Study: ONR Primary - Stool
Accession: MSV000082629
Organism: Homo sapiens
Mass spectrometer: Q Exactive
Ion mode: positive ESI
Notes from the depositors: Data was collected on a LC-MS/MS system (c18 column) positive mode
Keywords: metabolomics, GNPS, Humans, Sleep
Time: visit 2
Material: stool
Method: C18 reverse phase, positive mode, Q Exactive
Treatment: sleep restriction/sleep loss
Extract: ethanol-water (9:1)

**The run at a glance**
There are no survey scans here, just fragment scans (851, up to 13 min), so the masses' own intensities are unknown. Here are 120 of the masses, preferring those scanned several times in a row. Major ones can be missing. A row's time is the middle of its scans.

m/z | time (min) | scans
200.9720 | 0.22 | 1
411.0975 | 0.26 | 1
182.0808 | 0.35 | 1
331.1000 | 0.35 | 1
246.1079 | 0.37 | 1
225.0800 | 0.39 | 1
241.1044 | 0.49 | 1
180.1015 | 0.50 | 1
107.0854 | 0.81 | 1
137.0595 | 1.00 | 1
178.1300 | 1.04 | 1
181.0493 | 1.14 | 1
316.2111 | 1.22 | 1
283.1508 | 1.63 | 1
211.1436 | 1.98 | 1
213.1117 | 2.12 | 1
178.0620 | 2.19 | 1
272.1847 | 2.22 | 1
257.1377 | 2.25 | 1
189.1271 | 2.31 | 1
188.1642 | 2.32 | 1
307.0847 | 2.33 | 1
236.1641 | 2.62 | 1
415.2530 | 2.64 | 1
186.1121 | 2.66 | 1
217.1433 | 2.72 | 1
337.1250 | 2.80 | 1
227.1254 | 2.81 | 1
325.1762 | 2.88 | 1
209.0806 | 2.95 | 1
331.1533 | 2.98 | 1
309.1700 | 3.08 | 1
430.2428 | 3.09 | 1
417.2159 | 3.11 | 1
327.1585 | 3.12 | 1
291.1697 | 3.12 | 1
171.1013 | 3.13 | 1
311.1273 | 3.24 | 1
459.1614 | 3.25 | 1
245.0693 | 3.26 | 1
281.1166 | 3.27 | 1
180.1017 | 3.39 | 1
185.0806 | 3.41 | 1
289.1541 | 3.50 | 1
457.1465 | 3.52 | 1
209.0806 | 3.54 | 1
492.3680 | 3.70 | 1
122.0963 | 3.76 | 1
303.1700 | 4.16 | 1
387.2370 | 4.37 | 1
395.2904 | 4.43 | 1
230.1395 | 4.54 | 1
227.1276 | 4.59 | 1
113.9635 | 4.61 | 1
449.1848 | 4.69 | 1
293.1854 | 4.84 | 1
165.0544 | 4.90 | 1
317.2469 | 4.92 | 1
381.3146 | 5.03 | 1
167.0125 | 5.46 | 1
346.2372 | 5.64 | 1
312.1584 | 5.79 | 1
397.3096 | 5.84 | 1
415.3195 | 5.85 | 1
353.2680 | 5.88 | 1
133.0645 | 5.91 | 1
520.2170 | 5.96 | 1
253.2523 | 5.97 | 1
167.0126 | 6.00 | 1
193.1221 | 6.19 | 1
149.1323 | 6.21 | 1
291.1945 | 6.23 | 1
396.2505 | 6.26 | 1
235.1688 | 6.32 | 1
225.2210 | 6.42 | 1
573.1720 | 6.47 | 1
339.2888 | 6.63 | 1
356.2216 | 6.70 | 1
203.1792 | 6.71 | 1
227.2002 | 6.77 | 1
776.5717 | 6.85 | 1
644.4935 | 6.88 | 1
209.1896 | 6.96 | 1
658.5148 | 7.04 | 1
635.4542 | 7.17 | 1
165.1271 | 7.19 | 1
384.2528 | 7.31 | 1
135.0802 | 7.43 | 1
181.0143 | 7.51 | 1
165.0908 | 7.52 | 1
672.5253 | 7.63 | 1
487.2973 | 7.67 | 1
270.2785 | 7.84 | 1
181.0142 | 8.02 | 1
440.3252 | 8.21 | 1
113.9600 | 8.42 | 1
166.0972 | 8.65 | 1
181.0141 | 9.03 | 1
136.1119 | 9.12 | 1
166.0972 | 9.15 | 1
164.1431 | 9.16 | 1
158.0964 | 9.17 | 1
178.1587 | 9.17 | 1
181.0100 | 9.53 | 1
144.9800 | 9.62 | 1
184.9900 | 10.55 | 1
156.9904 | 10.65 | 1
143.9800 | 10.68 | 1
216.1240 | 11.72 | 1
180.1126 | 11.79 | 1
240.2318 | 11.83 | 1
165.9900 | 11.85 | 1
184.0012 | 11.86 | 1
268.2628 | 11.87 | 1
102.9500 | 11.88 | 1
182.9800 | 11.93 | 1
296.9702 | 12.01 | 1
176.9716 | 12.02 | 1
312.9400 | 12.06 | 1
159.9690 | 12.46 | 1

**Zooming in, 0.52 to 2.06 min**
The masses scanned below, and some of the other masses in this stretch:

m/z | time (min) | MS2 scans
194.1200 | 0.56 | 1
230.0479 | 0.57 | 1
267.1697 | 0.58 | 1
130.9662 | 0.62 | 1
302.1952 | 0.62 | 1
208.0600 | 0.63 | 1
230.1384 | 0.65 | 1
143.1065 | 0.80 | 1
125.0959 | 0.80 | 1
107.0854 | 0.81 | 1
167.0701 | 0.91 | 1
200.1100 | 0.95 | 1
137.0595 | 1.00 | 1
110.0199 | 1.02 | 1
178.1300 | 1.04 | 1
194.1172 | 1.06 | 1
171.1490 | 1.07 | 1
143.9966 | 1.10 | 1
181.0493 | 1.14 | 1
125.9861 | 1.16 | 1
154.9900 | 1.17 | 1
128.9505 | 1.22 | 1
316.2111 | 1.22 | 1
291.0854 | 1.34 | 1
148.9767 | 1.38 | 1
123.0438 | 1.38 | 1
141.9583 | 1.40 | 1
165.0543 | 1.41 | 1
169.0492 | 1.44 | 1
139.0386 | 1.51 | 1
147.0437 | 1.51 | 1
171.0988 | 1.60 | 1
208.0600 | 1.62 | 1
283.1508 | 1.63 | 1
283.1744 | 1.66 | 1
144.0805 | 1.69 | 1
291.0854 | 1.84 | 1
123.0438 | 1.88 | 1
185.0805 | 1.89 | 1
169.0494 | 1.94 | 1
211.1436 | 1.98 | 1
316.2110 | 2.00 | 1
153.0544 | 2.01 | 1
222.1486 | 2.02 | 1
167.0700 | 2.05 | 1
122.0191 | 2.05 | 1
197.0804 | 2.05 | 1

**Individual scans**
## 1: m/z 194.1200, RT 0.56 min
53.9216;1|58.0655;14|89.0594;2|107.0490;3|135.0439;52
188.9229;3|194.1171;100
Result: C11H16NO2+; most likely C11H15NO2 as [M+H]+. No structure assigned. Estimated probability 0.90.
Chance of each structure for C11H15NO2 [M+H]+: 30% Butyl 4-aminobenzoate, CCCCOC(=O)c1ccc(N)cc1; 7% pentyl pyridine-4-carboxylate, CCCCCOC(=O)c1ccncc1; 63% none of these
Assigned peaks: 58.0655 = C3H8N+; 107.0490 = C7H7O+ (C4H9NO lost); 135.0439 = C8H7O2+ (C3H9N lost); 194.1171 = precursor

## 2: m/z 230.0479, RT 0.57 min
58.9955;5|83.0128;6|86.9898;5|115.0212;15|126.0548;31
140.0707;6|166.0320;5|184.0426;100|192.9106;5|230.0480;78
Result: Ion formula C9H12NO4S+; adduct and structure open. Estimated probability 0.92.
Assigned peaks: 58.9955 = C2H3S+; 83.0128 = C4H3O2+; 86.9898 = C3H3OS+; 115.0212 = C5H7OS+; 126.0548 = C6H8NO2+; 140.0707 = C7H10NO2+ (C2H2O2S lost); 166.0320 = C8H8NOS+ (CH2O2 + H2O lost); 184.0426 = C8H10NO2S+ (CH2O2 lost); 230.0480 = precursor

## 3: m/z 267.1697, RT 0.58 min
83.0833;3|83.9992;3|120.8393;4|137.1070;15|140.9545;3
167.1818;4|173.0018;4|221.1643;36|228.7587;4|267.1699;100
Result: C14H23N2O3+; most likely C14H22N2O3 as [M+H]+. No structure assigned. Estimated probability 0.97.
Chance of each structure for C14H22N2O3 [M+H]+: 13% Bucolome, CCCCC1C(=O)NC(=O)N(C2CCCCC2)C1=O; 87% none of these
Assigned peaks: 137.1070 = C8H13N2+; 221.1643 = C13H21N2O+ (CH2O2 lost); 267.1699 = precursor

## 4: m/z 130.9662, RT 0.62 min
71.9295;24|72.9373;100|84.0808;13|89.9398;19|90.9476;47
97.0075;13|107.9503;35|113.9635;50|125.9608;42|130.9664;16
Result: Likely inorganic or metal-containing ion. Estimated probability 0.80.

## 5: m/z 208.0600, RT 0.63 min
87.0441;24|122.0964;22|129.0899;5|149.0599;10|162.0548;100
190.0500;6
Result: C10H10NO4+; most likely C10H9NO4 as [M+H]+. No structure assigned. Estimated probability 0.95.
Chance of each structure for C10H9NO4 [M+H]+: 4% 2-(5,6-dihydroxy-1H-indol-3-yl)acetic acid, O=C(O)Cc1c[nH]c2cc(O)c(O)cc12; 3% JS-1, O=C(O)C1Cc2cc(O)c(O)cc2C=N1; 3% 6,7-dihydro-5H-[1,3]dioxolo[4,5-f]indole-6-carboxylic acid, O=C(O)C1Cc2cc3c(cc2N1)OCO3; 90% none of these
Assigned peaks: 87.0441 = C4H7O2+; 149.0599 = C9H9O2+ (CHNO2 lost); 162.0548 = C9H8NO2+ (CH2O2 lost); 190.0500 = C10H8NO3+ (H2O lost)

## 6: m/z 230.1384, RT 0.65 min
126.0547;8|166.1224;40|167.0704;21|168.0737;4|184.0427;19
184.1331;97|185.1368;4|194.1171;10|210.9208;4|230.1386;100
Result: C11H20NO4+; most likely C11H19NO4 as [M+H]+. No structure assigned. Estimated probability 0.94. Class: Carboxylic acids and derivatives.
Chance of each structure for C11H19NO4 [M+H]+: 24% 1-(5-carboxypentyl)pyrrolidine-2-carboxylic acid, O=C(O)CCCCCN1CCCC1C(=O)O; 13% CC(C)CC(C(=O)O)N1CCCC1C(=O)O; 5% O=C(O)CCCC(NC1CCCC1)C(=O)O; 3% C=CCCCNC(CCCC(=O)O)C(=O)O (in silico); 55% none of these
Assigned peaks: 126.0547 = C6H8NO2+; 166.1224 = C10H16NO+ (CH2O2 + H2O lost); 167.0704 = C9H11O3+; 184.1331 = C10H18NO2+ (CH2O2 lost); 194.1171 = C11H16NO2+ (2 H2O lost); 230.1386 = precursor

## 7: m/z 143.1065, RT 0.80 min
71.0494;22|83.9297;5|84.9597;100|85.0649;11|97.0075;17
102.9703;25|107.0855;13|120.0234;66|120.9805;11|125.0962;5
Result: Ion formula C8H15O2+; adduct and structure open. Some main peaks are unassigned, so the spectrum may be mixed.

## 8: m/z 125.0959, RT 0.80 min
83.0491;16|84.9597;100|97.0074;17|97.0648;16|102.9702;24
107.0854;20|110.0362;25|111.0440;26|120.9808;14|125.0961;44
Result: Best ion formula, uncertain: C8H13O+. Some main peaks are unassigned, so the spectrum may be mixed.

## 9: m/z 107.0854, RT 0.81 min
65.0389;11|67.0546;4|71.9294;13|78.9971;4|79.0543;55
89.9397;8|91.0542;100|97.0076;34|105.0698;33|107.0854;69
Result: Ion formula C8H11+; adduct and structure open. Estimated probability 1.00.
Chance of each structure for C8H12O [M+H-H2O]+: 7% 2,5-dimethylcyclohexa-2,4-dien-1-ol, CC1=CC=C(C)C(O)C1; 6% 1,5-dimethylcyclohexa-2,4-dien-1-ol, CC1=CC=CC(C)(O)C1; 5% 1,4-dimethylcyclohexa-2,4-dien-1-ol, CC1=CCC(C)(O)C=C1; 82% none of these
Assigned peaks: 65.0389 = C5H5+ (C3H6 lost); 67.0546 = C5H7+ (C3H4 lost); 79.0543 = C6H7+ (C2H4 lost); 91.0542 = C7H7+ (CH4 lost); 107.0854 = precursor

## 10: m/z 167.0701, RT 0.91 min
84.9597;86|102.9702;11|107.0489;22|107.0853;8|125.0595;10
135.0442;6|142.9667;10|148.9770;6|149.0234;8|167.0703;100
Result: Ion formula C9H11O3+; adduct and structure open.

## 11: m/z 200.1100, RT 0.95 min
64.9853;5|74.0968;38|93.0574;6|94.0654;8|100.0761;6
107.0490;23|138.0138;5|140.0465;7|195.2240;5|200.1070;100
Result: Tentative formulas, best first: C10H18NOS+ 0.87. Assuming C10H18NOS+: fragments: 107.0490 C7H7O+, 100.0761 C5H10NO+, 94.0654 C6H8N+, 74.0968 C4H12N+.

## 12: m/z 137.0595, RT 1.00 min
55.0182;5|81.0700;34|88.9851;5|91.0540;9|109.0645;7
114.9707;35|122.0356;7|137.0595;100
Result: Ion formula C8H9O2+; adduct and structure open. Estimated probability 1.00.
Assigned peaks: 55.0182 = C3H3O+ (C5H6O lost); 81.0700 = C6H9+ (C2O2 lost); 91.0540 = C7H7+ (CH2O2 lost); 109.0645 = C7H9O+ (CO lost); 122.0356 = C7H6O2+•; 137.0595 = precursor

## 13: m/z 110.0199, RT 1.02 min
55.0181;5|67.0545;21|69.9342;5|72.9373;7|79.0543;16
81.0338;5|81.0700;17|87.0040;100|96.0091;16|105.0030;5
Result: Fragments with one fitting formula: 55.0181 C3H3O+.

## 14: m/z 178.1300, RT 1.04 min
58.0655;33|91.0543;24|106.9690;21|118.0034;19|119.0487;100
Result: Fragments with one fitting formula: 58.0655 C3H8N+.

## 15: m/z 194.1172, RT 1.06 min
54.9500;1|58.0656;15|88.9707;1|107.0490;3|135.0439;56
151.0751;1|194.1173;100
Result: C11H16NO2+; most likely C11H16NO2 as [M]+. No structure assigned. Estimated probability 0.88.
Chance of each structure for C11H16NO2 [M]+: 54% (4-carboxyphenyl)methyl-trimethylazanium, C[N+](C)(C)Cc1ccc(C(=O)O)cc1; 6% (3-carboxyphenyl)methyl-trimethylazanium, C[N+](C)(C)Cc1cccc(C(=O)O)c1; 40% none of these
Assigned peaks: 58.0656 = C3H8N+; 107.0490 = C7H7O+ (C4H9NO lost); 135.0439 = C8H7O2+ (C3H9N lost); 194.1173 = precursor

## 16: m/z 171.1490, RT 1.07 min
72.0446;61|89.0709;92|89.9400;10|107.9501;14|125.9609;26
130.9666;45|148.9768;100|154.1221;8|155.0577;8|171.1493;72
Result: Best ion formula, uncertain: C9H19N2O+.

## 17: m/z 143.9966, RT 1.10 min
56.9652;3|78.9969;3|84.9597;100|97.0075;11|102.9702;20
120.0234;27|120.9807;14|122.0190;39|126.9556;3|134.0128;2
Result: Likely inorganic or metal-containing ion. This scan alone may not settle the call. Estimated probability 0.78.

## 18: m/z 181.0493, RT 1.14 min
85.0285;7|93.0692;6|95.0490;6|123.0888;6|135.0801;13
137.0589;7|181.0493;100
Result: C9H9O4+; most likely C9H8O4 as [M+H]+. No structure assigned. Estimated probability 0.96.
Chance of each structure for C9H8O4 [M+H]+: 29% 4-acetoxybenzoic acid, CC(=O)Oc1ccc(C(=O)O)cc1; 5% 7-methoxy-4H-1,3-benzodioxin-2-one, COc1ccc2c(c1)OC(=O)OC2; 4% 5-hydroxy-7-methoxyphthalide, COc1cc(O)cc2c1C(=O)OC2; 62% none of these
Assigned peaks: 85.0285 = C4H5O2+ (C5H4O2 lost); 93.0692 = C7H9+ (C2O4 lost); 95.0490 = C6H7O+ (C3H2O3 lost); 137.0589 = C8H9O2+ (CO2 lost); 181.0493 = precursor

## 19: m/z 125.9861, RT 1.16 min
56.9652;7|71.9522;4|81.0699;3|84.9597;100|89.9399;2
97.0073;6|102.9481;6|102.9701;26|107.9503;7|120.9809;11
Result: Probably not a sample metabolite as such: calcium adduct ion, CaC3H4NO2+. Estimated probability 0.65.

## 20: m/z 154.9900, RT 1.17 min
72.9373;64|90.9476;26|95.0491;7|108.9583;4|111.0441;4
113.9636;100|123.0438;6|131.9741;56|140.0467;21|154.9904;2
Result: Likely inorganic or metal-containing ion. Estimated probability 0.80.

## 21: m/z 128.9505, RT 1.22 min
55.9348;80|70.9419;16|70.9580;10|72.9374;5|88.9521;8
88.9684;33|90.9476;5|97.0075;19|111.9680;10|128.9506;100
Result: Likely inorganic or metal-containing ion. Estimated probability 0.80.

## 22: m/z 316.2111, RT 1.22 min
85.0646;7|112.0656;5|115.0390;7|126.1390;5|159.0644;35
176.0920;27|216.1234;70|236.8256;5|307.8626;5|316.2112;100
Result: [M+H]+ of C16H29NO5; best candidate, uncertain: COC(=O)CCC(=O)OCCN1C(C)(C)CC(O)CC1(C)C. Estimated probability 0.63.
Chance of each structure for C16H29NO5 [M+H]+: 63% COC(=O)CCC(=O)OCCN1C(C)(C)CC(O)CC1(C)C; 6% C=C(CC(=O)OC)OOCCN1C(C)(C)CC(O)CC1(C)C; 3% COC(=O)CCC(=O)OCCN1C(C)(C)CCC(O)C1(C)C; 28% none of these
Assigned peaks: 85.0646 = C5H9O+; 115.0390 = C5H7O3+; 159.0644 = C7H11O4+; 176.0920 = C7H14NO4+; 216.1234 = C10H18NO4+; 316.2112 = precursor

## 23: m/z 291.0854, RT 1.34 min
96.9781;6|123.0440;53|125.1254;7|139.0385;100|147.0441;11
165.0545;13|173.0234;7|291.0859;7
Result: [M+H]+ of C15H14O6, probably epicatechin, Oc1cc(O)c2c(c1)OC(c1ccc(O)c(O)c1)C(O)C2. Estimated probability 0.82. Class: Flavonoids.
Chance of each structure for C15H14O6 [M+H]+: 82% epicatechin, Oc1cc(O)c2c(c1)OC(c1ccc(O)c(O)c1)C(O)C2; 18% none of these
Assigned peaks: 123.0440 = C7H7O2+; 139.0385 = C7H7O3+; 147.0441 = C9H7O2+; 165.0545 = C9H9O3+; 291.0859 = precursor

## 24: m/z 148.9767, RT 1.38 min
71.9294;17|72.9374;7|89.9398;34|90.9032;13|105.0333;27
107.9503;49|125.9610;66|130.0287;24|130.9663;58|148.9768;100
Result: Likely inorganic or metal-containing ion. Estimated probability 0.80.

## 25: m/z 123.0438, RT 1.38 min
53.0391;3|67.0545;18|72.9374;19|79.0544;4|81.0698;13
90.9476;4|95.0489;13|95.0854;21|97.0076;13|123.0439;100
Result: C7H7O2+; most likely C7H6O2 as [M+H]+. No structure assigned.

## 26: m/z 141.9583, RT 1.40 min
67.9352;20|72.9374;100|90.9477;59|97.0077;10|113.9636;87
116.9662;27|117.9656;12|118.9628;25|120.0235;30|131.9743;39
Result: Likely inorganic or metal-containing ion. Estimated probability 0.80.

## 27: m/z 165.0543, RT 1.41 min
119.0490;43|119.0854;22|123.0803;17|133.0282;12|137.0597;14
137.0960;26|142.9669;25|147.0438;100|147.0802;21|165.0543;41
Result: Ion formula C9H9O3+; adduct and structure open. Estimated probability 1.00. Class: Cinnamic acids and derivatives.
Assigned peaks: 119.0490 = C8H7O+ (CH2O2 lost); 133.0282 = C8H5O2+ (CH4O lost); 137.0597 = C8H9O2+ (CO lost); 147.0438 = C9H7O2+ (H2O lost); 165.0543 = precursor

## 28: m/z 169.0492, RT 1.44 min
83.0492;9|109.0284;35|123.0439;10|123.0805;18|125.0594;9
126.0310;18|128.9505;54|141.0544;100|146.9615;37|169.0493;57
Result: C8H9O4+; most likely C8H8O4 as [M+H]+. No structure assigned. Estimated probability 0.86.
Chance of each structure for C8H8O4 [M+H]+: 13% 2,6-Dimethoxyquinone, COC1=CC(=O)C=C(OC)C1=O; 9% (2-hydroxy-4-methoxyphenyl) formate, COc1ccc(OC=O)c(O)c1; 78% none of these
Assigned peaks: 83.0492 = C5H7O+ (C3H2O3 lost); 109.0284 = C6H5O2+ (C2H4O2 lost); 123.0439 = C7H7O2+ (CH2O2 lost); 125.0594 = C7H9O2+ (CO2 lost); 126.0310 = C6H6O3+•; 141.0544 = C7H9O3+ (CO lost); 169.0493 = precursor

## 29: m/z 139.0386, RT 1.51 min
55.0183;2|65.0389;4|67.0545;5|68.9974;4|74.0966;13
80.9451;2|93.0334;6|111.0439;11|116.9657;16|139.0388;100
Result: Ion formula C7H7O3+; adduct and structure open. Estimated probability 0.98.
Chance of each structure for C7H6O3 [M+H]+: 18% 3,6-dihydroxycyclohepta-2,4,6-trien-1-one, O=c1cc(O)ccc(O)c1; 5% O=c1ccc(O)ccc1O (in silico); 77% none of these
Assigned peaks: 55.0183 = C3H3O+ (C4H4O2 lost); 65.0389 = C5H5+ (C2H2O3 lost); 67.0545 = C5H7+ (C2O3 lost); 68.9974 = C3HO2+ (C4H6O lost); 93.0334 = C6H5O+ (CH2O2 lost); 111.0439 = C6H7O2+ (CO lost); 139.0388 = precursor

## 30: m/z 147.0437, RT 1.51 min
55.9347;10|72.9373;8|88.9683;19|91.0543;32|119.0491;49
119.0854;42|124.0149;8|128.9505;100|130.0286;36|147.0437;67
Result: Ion formula C9H7O2+; adduct and structure open.

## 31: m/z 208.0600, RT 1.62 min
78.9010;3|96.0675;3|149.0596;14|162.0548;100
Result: Ion formula C10H10NO4+; adduct and structure open. Estimated probability 0.97.
Assigned peaks: 149.0596 = C9H9O2+ (CHNO2 lost); 162.0548 = C9H8NO2+ (CH2O2 lost)

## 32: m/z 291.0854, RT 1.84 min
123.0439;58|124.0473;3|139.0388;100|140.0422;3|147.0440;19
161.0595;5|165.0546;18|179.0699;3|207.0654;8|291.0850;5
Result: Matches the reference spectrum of epicatechin. Formula C15H14O6, ion [M+H]+, structure Oc1cc(O)c2c(c1)OC(c1ccc(O)c(O)c1)C(O)C2. Ambiguous: 3`,4,4`,5,7-Pentahydroxyflavan (Oc1cc(O)c2c(c1)OC(c1ccc(O)c(O)c1)CC2O) fits too. (Flavonoids).
Assigned peaks: 123.0439 = C7H7O2+; 139.0388 = C7H7O3+; 147.0440 = C9H7O2+; 161.0595 = C10H9O2+; 165.0546 = C9H9O3+; 179.0699 = C10H11O3+; 207.0654 = C11H11O4+ (C4H4O2 lost); 291.0850 = precursor

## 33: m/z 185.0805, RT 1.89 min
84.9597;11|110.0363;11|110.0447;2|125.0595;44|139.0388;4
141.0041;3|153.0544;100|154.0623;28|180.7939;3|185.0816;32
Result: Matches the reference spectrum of 3,4,5-Trimethoxyphenol. Formula C9H12O4, ion [M+H]+, structure c1(OC)cc(O)cc(OC)c1OC. (Phenols).
Assigned peaks: 110.0363 = C6H6O2+•; 125.0595 = C7H9O2+ (C2H4O2 lost); 139.0388 = C7H7O3+ (C2H6O lost); 153.0544 = C8H9O3+ (CH4O lost); 154.0623 = C8H10O3+•; 185.0816 = precursor

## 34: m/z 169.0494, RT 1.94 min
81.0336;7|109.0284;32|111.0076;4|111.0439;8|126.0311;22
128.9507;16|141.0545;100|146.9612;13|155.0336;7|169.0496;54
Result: Ion formula C8H9O4+; adduct and structure open. Estimated probability 1.00.
Assigned peaks: 81.0336 = C5H5O+ (C3H4O3 lost); 109.0284 = C6H5O2+ (C2H4O2 lost); 111.0439 = C6H7O2+ (C2H2O2 lost); 126.0311 = C6H6O3+•; 141.0545 = C7H9O3+ (CO lost); 155.0336 = C7H7O4+ (CH2 lost); 169.0496 = precursor

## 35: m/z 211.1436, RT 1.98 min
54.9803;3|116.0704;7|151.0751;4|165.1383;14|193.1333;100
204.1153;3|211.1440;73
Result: C11H19N2O2+; most likely C11H18N2O2 as [M+H]+. No structure assigned. Estimated probability 0.92.
Chance of each structure for C11H18N2O2 [M+H]+: 49% 8-(1H-imidazol-5-yl)octanoic acid, O=C(O)CCCCCCCc1cnc[nH]1; 51% none of these
Assigned peaks: 116.0704 = C5H10NO2+ (C6H9N lost); 165.1383 = C10H17N2+ (CH2O2 lost); 193.1333 = C11H17N2O+ (H2O lost); 211.1440 = precursor

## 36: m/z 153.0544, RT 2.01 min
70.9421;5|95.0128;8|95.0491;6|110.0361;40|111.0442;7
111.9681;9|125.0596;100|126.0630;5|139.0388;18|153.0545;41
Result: Ion formula C8H9O3+; adduct and structure open. Estimated probability 1.00.
Assigned peaks: 95.0128 = C5H3O2+ (C3H6O lost); 95.0491 = C6H7O+ (C2H2O2 lost); 110.0361 = C6H6O2+•; 111.0442 = C6H7O2+ (C2H2O lost); 125.0596 = C7H9O2+ (CO lost); 139.0388 = C7H7O3+ (CH2 lost); 153.0545 = precursor

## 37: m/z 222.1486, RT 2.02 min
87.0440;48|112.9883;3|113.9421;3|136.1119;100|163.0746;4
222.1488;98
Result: Ion formula C13H20NO2+; adduct and structure open. Estimated probability 0.99.
Assigned peaks: 87.0440 = C4H7O2+; 136.1119 = C9H14N+ (C4H6O2 lost); 163.0746 = C10H11O2+ (C3H9N lost); 222.1488 = precursor

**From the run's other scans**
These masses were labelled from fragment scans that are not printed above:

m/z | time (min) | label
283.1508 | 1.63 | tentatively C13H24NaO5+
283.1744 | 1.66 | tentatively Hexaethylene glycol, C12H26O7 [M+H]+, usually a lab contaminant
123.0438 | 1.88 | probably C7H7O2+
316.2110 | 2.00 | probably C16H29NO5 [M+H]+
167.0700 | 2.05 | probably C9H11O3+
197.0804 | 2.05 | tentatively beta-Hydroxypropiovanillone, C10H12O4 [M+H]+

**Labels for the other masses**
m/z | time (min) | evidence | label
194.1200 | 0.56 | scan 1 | probably C11H15NO2 [M+H]+
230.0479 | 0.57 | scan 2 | C9H12NO4S+
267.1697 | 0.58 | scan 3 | probably C14H22N2O3 [M+H]+
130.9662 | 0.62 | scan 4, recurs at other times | probably an inorganic or metal-containing ion (perhaps background, or a peak's tail)
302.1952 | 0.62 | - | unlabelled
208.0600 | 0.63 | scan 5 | probably C10H9NO4 [M+H]+
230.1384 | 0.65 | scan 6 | probably C11H19NO4 [M+H]+
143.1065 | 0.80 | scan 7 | probably C8H15O2+ (the spectrum may be mixed)
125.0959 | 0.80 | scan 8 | tentatively C8H13O+ (the spectrum may be mixed)
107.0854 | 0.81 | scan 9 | C8H11+
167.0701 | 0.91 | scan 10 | probably C9H11O3+
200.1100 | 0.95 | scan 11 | unlabelled
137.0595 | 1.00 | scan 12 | C8H9O2+
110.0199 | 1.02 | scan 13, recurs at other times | unlabelled (perhaps background, or a peak's tail)
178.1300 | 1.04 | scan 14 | unlabelled
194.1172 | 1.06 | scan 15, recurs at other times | probably C11H16NO2 [M]+ (perhaps background, or a peak's tail)
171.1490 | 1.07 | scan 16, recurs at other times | tentatively C9H19N2O+ (perhaps background, or a peak's tail)
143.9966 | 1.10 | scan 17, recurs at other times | probably an inorganic or metal-containing ion (perhaps background, or a peak's tail)
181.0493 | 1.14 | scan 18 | probably C9H8O4 [M+H]+
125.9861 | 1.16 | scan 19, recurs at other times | probably a calcium adduct ion (perhaps background, or a peak's tail)
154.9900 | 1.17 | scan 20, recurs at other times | probably an inorganic or metal-containing ion (perhaps background, or a peak's tail)
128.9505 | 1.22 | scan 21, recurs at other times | probably an inorganic or metal-containing ion (perhaps background, or a peak's tail)
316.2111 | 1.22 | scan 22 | tentatively COC(=O)CCC(=O)OCCN1C(C)(C)CC(O)CC1(C)C, C16H29NO5 [M+H]+, usually a lab contaminant
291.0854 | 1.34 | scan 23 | likely epicatechin, C15H14O6 [M+H]+
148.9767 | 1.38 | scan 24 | probably an inorganic or metal-containing ion
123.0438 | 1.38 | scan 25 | probably C7H6O2 [M+H]+
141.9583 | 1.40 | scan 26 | probably an inorganic or metal-containing ion
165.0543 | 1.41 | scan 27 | C9H9O3+
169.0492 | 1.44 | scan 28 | probably C8H8O4 [M+H]+
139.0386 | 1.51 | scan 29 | C7H7O3+
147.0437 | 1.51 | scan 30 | probably C9H7O2+
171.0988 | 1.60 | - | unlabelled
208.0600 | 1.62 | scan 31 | C10H10NO4+
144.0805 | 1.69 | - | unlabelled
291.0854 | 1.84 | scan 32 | putatively epicatechin or an isomer, C15H14O6 [M+H]+
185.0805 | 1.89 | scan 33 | putatively 3,4,5-Trimethoxyphenol, C9H12O4 [M+H]+
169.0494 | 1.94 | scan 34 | C8H9O4+
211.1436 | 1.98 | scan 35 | probably C11H18N2O2 [M+H]+
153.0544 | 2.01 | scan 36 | C8H9O3+
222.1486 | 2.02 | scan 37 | C13H20NO2+
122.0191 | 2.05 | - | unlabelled